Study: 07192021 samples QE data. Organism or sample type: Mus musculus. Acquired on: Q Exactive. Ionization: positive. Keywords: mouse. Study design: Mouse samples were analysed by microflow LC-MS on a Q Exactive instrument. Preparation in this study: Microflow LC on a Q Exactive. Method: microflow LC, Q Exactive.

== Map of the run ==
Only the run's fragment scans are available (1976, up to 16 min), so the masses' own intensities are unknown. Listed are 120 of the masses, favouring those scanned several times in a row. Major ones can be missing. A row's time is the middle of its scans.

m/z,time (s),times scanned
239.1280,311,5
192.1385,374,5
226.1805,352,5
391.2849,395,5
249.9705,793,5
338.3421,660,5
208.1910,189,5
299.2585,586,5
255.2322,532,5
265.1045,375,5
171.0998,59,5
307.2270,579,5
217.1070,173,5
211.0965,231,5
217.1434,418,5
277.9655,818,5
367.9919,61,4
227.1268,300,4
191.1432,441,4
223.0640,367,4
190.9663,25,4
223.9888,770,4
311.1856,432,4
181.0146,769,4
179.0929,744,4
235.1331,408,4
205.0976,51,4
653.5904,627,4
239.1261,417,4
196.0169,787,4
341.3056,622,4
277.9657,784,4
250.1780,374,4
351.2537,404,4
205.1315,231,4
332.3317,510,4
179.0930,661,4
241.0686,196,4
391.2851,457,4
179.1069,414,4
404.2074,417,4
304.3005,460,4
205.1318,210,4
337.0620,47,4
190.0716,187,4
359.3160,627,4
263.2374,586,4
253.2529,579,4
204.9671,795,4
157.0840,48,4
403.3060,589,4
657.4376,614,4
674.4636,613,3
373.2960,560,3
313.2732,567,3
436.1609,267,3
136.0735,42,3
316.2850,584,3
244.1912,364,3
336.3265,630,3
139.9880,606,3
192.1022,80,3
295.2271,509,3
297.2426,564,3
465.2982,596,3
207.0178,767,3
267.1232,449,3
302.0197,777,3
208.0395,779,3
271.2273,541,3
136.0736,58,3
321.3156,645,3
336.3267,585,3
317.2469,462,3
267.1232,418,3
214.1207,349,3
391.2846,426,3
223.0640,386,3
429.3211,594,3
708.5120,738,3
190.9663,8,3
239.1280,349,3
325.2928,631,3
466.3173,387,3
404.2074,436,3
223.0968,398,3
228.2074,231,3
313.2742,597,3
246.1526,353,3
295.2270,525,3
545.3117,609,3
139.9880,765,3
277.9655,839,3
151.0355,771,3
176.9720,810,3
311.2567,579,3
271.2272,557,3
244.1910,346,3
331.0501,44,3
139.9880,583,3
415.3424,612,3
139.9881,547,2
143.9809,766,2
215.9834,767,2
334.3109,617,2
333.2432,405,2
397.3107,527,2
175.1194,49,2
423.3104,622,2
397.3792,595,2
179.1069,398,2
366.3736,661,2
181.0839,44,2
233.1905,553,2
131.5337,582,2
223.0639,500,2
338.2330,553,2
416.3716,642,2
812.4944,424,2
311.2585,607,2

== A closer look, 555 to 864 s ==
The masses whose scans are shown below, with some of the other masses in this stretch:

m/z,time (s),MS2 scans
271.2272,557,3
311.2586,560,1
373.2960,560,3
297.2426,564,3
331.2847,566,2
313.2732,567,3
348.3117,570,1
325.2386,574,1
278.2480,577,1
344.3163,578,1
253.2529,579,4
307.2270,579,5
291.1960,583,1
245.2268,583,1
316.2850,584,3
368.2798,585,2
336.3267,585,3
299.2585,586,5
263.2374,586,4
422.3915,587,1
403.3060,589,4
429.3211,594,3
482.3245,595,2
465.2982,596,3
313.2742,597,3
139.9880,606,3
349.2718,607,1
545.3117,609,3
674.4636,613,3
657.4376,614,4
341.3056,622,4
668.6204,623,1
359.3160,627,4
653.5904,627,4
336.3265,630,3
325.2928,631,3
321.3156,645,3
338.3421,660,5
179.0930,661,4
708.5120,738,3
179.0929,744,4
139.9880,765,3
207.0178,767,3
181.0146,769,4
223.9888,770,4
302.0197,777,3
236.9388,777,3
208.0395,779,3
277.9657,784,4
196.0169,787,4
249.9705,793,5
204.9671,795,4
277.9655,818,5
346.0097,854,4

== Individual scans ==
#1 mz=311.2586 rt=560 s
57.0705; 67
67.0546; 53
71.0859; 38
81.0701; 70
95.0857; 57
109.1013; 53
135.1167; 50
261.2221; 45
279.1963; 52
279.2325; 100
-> Ion formula C19H35O3+; adduct and structure open. Estimated probability 1.00.
Peaks: 279.2325 C18H31O2+ (loss of CH4O) | 261.2221 C18H29O+ | 135.1167 C10H15+ | 109.1013 C8H13+ | 95.0857 C7H11+ | 81.0701 C6H9+ | 71.0859 C5H11+ | 67.0546 C5H7+ | 57.0705 C4H9+

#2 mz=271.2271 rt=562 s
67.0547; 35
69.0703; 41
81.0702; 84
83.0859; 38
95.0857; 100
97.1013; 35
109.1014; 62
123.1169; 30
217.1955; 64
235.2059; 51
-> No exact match. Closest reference: 8-hydroxy-8-(3-octyloxiran-2-yl)octanoic acid, CCCCCCCCC1OC1C(O)CCCCCCC(=O)O ([M+H]+ 315.2530), shifted by -44.0262 (-C2H4O). (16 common, 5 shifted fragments) So [M+H]+ of C16H30O3. The link is tentative.
Peaks: 235.2059 C16H27O+ (loss of 2 H2O) | 217.1955 C16H25+ (loss of 3 H2O) | 123.1169 C9H15+ | 109.1014 C8H13+ | 97.1013 C7H13+ | 95.0857 C7H11+ | 83.0859 C6H11+ | 81.0702 C6H9+ | 69.0703 C5H9+ | 67.0547 C5H7+

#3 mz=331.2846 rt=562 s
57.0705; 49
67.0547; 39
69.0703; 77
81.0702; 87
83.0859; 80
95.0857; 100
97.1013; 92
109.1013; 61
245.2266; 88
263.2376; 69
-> Likely formula C19H38O4 ([M+H]+, ion C19H39O4+). Estimated probability 0.97. Class: Fatty Acyls.
Chance of each structure for C19H38O4 [M+H]+: methyl 10,18-dihydroxyoctadecanoate, COC(=O)CCCCCCCCC(O)CCCCCCCCO, p=0.17 | methyl 9,18-dihydroxyoctadecanoate, COC(=O)CCCCCCCC(O)CCCCCCCCCO, p=0.16 | methyl 9,10-dihydroxyoctadecanoate, CCCCCCCCC(O)C(O)CCCCCCCC(=O)OC, p=0.06 | something else, p=0.61
Peaks: 263.2376 C18H31O+ | 245.2266 C18H29+ | 109.1013 C8H13+ | 97.1013 C7H13+ | 95.0857 C7H11+ | 83.0859 C6H11+ | 81.0702 C6H9+ | 69.0703 C5H9+ | 67.0547 C5H7+ | 57.0705 C4H9+

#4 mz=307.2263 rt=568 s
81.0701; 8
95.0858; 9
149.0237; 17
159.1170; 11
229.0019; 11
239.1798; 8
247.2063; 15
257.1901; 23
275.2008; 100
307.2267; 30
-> Ion formula C19H31O3+; adduct and structure open. Estimated probability 1.00.
Chance of each structure for C19H30O3 [M+H]+: CCC=CCC1=C(CCCCCCCC(=O)OC)CCC1=O (in silico), p=0.08 | CCCCC=CC1=C(CCCCCCC(=O)OC)C(=O)CC1, p=0.05 | CCCC=CC1=C(CCCCCCCC(=O)OC)C(=O)CC1, p=0.05 | something else, p=0.82
Peaks: 307.2267 precursor | 275.2008 C18H27O2+ (loss of CH4O) | 257.1901 C18H25O+ | 247.2063 C17H27O+ (loss of C2H4O2) | 239.1798 C18H23+ | 159.1170 C12H15+ | 95.0858 C7H11+ | 81.0701 C6H9+

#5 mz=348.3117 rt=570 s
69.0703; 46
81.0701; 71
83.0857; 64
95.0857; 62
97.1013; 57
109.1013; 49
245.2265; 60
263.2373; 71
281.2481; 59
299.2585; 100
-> Elutes with scan 3, and together they fit one molecule, C19H38O4, as [M+H]+ there and [M+NH4]+ here. So this ion is probably C19H42NO4+.
Peaks: 281.2481 C18H33O2+ | 263.2373 C18H31O+ | 245.2265 C18H29+ | 109.1013 C8H13+ | 97.1013 C7H13+ | 95.0857 C7H11+ | 83.0857 C6H11+ | 81.0701 C6H9+ | 69.0703 C5H9+

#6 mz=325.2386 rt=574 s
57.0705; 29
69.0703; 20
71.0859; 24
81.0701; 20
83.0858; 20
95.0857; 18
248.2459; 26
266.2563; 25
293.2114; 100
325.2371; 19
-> Mass differences fit CH4O to 293.2114. Fragments with one fitting formula: 95.0857 C7H11+, 83.0858 C6H11+, 81.0701 C6H9+, 71.0859 C5H11+, 69.0703 C5H9+, 57.0705 C4H9+. Tentative formulas, best first: C19H33O4+, score 0.36.

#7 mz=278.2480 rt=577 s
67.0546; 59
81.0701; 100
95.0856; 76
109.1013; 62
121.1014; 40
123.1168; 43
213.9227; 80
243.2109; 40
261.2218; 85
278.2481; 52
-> Ion formula C18H32NO+; adduct and structure open. Estimated probability 0.96.
Peaks: 278.2481 precursor | 261.2218 C18H29O+ (loss of NH3) | 243.2109 C18H27+ (loss of H2O + NH3) | 123.1168 C9H15+ | 121.1014 C9H13+ | 109.1013 C8H13+ | 95.0856 C7H11+ | 81.0701 C6H9+ | 67.0546 C5H7+

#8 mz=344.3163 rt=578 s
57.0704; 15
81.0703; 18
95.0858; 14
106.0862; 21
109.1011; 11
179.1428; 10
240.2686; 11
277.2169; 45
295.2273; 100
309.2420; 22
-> Ion formula probably C20H42NO3+. Much of the strong signal is not assigned to this ion.

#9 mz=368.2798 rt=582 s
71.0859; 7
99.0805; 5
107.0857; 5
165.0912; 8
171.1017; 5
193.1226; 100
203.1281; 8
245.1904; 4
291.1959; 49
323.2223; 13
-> Ion formula probably C21H38NO4+. Estimated probability 0.64.
Peaks: 323.2223 C19H31O4+ (loss of C2H7N) | 291.1959 C18H27O3+ | 203.1281 C10H19O4+ | 193.1226 C12H17O2+ | 171.1017 C9H15O3+ | 165.0912 C10H13O2+ | 107.0857 C8H11+ | 99.0805 C6H11O+ | 71.0859 C5H11+

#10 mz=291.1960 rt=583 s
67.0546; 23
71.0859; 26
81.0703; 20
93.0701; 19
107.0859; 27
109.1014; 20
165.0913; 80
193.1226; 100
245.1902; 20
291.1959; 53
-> Ion formula C18H27O3+; adduct and structure open. Estimated probability 0.98.
Peaks: 291.1959 precursor | 245.1902 C17H25O+ (loss of CH2O2) | 193.1226 C12H17O2+ (loss of C6H10O) | 165.0913 C10H13O2+ | 109.1014 C8H13+ | 107.0859 C8H11+ | 93.0701 C7H9+ | 81.0703 C6H9+ | 71.0859 C5H11+ | 67.0546 C5H7+

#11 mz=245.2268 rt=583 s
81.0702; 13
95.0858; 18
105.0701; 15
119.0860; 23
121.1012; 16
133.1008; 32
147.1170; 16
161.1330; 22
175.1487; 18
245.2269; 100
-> Ion formula C18H29+; adduct and structure open. Estimated probability 1.00.
Chance of each structure for C18H30O [M+H-H2O]+: octadeca-7,9,12,15-tetraen-6-ol, CCC=CCC=CCC=CC=CC(O)CCCCC, p=0.44 | octadeca-3,6,10,12-tetraen-9-ol, CCC=CCC=CCC(O)C=CC=CCCCCC, p=0.06 | octadeca-4,6,9,12-tetraen-3-ol, CCCCCC=CCC=CCC=CC=CC(O)CC, p=0.04 | something else, p=0.46
Peaks: 245.2269 precursor | 175.1487 C13H19+ (loss of C5H10) | 161.1330 C12H17+ (loss of C6H12) | 147.1170 C11H15+ (loss of C7H14) | 133.1008 C10H13+ | 121.1012 C9H13+ | 119.0860 C9H11+ | 105.0701 C8H9+ | 95.0858 C7H11+ | 81.0702 C6H9+

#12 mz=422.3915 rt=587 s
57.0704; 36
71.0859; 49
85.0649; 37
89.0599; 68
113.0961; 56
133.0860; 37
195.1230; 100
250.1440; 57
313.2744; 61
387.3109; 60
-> Fragments with one fitting formula: 133.0860 C6H13O3+, 113.0961 C7H13O+, 89.0599 C4H9O2+, 85.0649 C5H9O+, 71.0859 C5H11+, 57.0704 C4H9+.

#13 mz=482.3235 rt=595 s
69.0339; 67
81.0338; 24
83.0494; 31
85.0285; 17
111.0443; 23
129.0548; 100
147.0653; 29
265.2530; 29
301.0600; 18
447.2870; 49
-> Mass differences fit H2O + NH3 to 447.2870. Fragments with one fitting formula: 147.0653 C6H11O4+, 129.0548 C6H9O3+, 111.0443 C6H7O2+, 85.0285 C4H5O2+, 83.0494 C5H7O+, 81.0338 C5H5O+, 69.0339 C4H5O+. Tentative formulas, best first: C25H44N3O6+, score 0.38.

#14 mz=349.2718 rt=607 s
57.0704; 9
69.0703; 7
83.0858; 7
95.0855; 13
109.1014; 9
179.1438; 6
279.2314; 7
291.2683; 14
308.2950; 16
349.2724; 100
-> Ion formula C20H38NaO3+; adduct and structure open. This ion alone may not settle the call. Estimated probability 0.95.
Peaks: 349.2724 precursor | 291.2683 C20H35O+ | 279.2314 C18H31O2+ | 179.1438 C12H19O+ | 109.1014 C8H13+ | 95.0855 C7H11+ | 83.0858 C6H11+ | 69.0703 C5H9+ | 57.0704 C4H9+

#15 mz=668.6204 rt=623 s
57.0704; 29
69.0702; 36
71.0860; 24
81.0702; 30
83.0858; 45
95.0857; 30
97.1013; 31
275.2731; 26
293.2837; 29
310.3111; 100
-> Ion formula probably C41H82NO5+. Estimated probability 0.76. Class: Glycerolipids.
Peaks: 310.3111 C20H40NO+ | 293.2837 C20H37O+ | 275.2731 C20H35+ | 97.1013 C7H13+ | 95.0857 C7H11+ | 83.0858 C6H11+ | 81.0702 C6H9+ | 71.0860 C5H11+ | 69.0702 C5H9+ | 57.0704 C4H9+

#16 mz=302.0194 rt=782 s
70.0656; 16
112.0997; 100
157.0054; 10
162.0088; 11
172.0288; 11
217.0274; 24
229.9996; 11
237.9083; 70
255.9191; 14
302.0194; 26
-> Fragments with one fitting formula: 70.0656 C4H8N+.

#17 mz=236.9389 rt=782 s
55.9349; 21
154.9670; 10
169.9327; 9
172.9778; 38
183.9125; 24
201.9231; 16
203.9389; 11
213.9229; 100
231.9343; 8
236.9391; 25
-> Likely inorganic or metal-containing ion. Estimated probability 0.80.

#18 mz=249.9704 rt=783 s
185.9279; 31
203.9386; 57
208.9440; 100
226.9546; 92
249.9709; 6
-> Likely inorganic or metal-containing ion. Estimated probability 0.80.

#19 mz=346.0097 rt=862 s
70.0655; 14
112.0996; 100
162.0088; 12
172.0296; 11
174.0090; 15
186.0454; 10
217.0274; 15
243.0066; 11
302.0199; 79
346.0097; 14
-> Probably not a sample metabolite as such: iron adduct ion, FeC10H14N2O8+. This scan alone may not settle the call. Estimated probability 0.70.

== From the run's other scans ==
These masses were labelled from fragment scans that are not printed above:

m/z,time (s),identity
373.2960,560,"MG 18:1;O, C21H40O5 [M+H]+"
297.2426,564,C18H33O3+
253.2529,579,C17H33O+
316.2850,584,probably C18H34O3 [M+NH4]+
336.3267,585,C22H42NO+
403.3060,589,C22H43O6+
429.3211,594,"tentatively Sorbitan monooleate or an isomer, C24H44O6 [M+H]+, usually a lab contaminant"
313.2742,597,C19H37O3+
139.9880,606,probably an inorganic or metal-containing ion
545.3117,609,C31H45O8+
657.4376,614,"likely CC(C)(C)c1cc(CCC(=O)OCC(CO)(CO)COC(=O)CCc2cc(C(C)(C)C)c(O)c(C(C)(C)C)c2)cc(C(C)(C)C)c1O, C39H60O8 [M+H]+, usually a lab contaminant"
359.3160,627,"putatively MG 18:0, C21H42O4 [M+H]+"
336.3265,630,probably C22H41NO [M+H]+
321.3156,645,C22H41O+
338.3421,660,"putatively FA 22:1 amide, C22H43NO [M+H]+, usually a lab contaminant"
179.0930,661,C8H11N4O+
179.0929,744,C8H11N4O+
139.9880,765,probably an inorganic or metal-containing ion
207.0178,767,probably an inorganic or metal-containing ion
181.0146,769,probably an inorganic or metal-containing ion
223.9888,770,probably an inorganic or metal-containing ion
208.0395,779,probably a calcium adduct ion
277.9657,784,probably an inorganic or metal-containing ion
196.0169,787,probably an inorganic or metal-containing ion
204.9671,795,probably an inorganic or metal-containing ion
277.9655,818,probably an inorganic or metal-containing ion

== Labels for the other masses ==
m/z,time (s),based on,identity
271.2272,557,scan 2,probably C16H30O3 [M+H]+
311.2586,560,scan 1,C19H35O3+
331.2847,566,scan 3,probably C19H38O4 [M+H]+
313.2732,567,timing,probably [M+H-H2O]+ of the molecule that gives 331.2847 (C19H38O4)
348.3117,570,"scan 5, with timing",probably [M+NH4]+ of the molecule that gives 331.2847 (C19H38O4)
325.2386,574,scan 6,unknown
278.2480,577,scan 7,C18H32NO+
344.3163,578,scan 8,tentatively C20H42NO3+ (the spectrum may be mixed)
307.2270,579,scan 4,C19H31O3+
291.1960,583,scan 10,C18H27O3+
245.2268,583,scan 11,C18H29+
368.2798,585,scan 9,tentatively C21H38NO4+
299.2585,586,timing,probably [M+H]+ of the molecule that gives 316.2850 (C18H34O3)
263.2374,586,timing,probably [M+H-2H2O]+ of the molecule that gives 316.2850 (C18H34O3)
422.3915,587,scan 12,unknown
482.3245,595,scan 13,unknown
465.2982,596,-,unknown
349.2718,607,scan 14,probably C20H38NaO3+
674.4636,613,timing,"probably [M+NH4]+ of the molecule that gives 657.4376 (C39H60O8), usually a lab contaminant"
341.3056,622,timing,probably [M+H-H2O]+ of the molecule that gives 359.3160 (putatively MG 18:0)
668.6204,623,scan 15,tentatively C41H82NO5+
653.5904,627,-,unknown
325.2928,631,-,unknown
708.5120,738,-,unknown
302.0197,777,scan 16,unknown
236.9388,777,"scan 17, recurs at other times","probably an inorganic or metal-containing ion (perhaps background, or a peak's tail)"
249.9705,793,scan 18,probably an inorganic or metal-containing ion
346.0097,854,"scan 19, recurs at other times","probably an iron adduct ion (perhaps background, or a peak's tail)"

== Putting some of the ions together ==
- At 566 s, 3 masses probably come from one molecule, C19H38O4: 331.2847 [M+H]+, 348.3117 [M+NH4]+ and 313.2732 [M+H-H2O]+.
- At 584 s, 3 masses probably come from one molecule, C18H34O3: 316.2850 [M+NH4]+, 299.2585 [M+H]+ and 263.2374 [M+H-2H2O]+.
- At 614 s, 2 masses probably come from one molecule, likely CC(C)(C)c1cc(CCC(=O)OCC(CO)(CO)COC(=O)CCc2cc(C(C)(C)C)c(O)c(C(C)(C)C)c2)cc(C(C)(C)C)c1O (C39H60O8), usually a lab contaminant: 657.4376 [M+H]+ and 674.4636 [M+NH4]+.
- At 627 s, 2 masses probably come from one molecule, putatively MG 18:0 (C21H42O4): 359.3160 [M+H]+ and 341.3056 [M+H-H2O]+.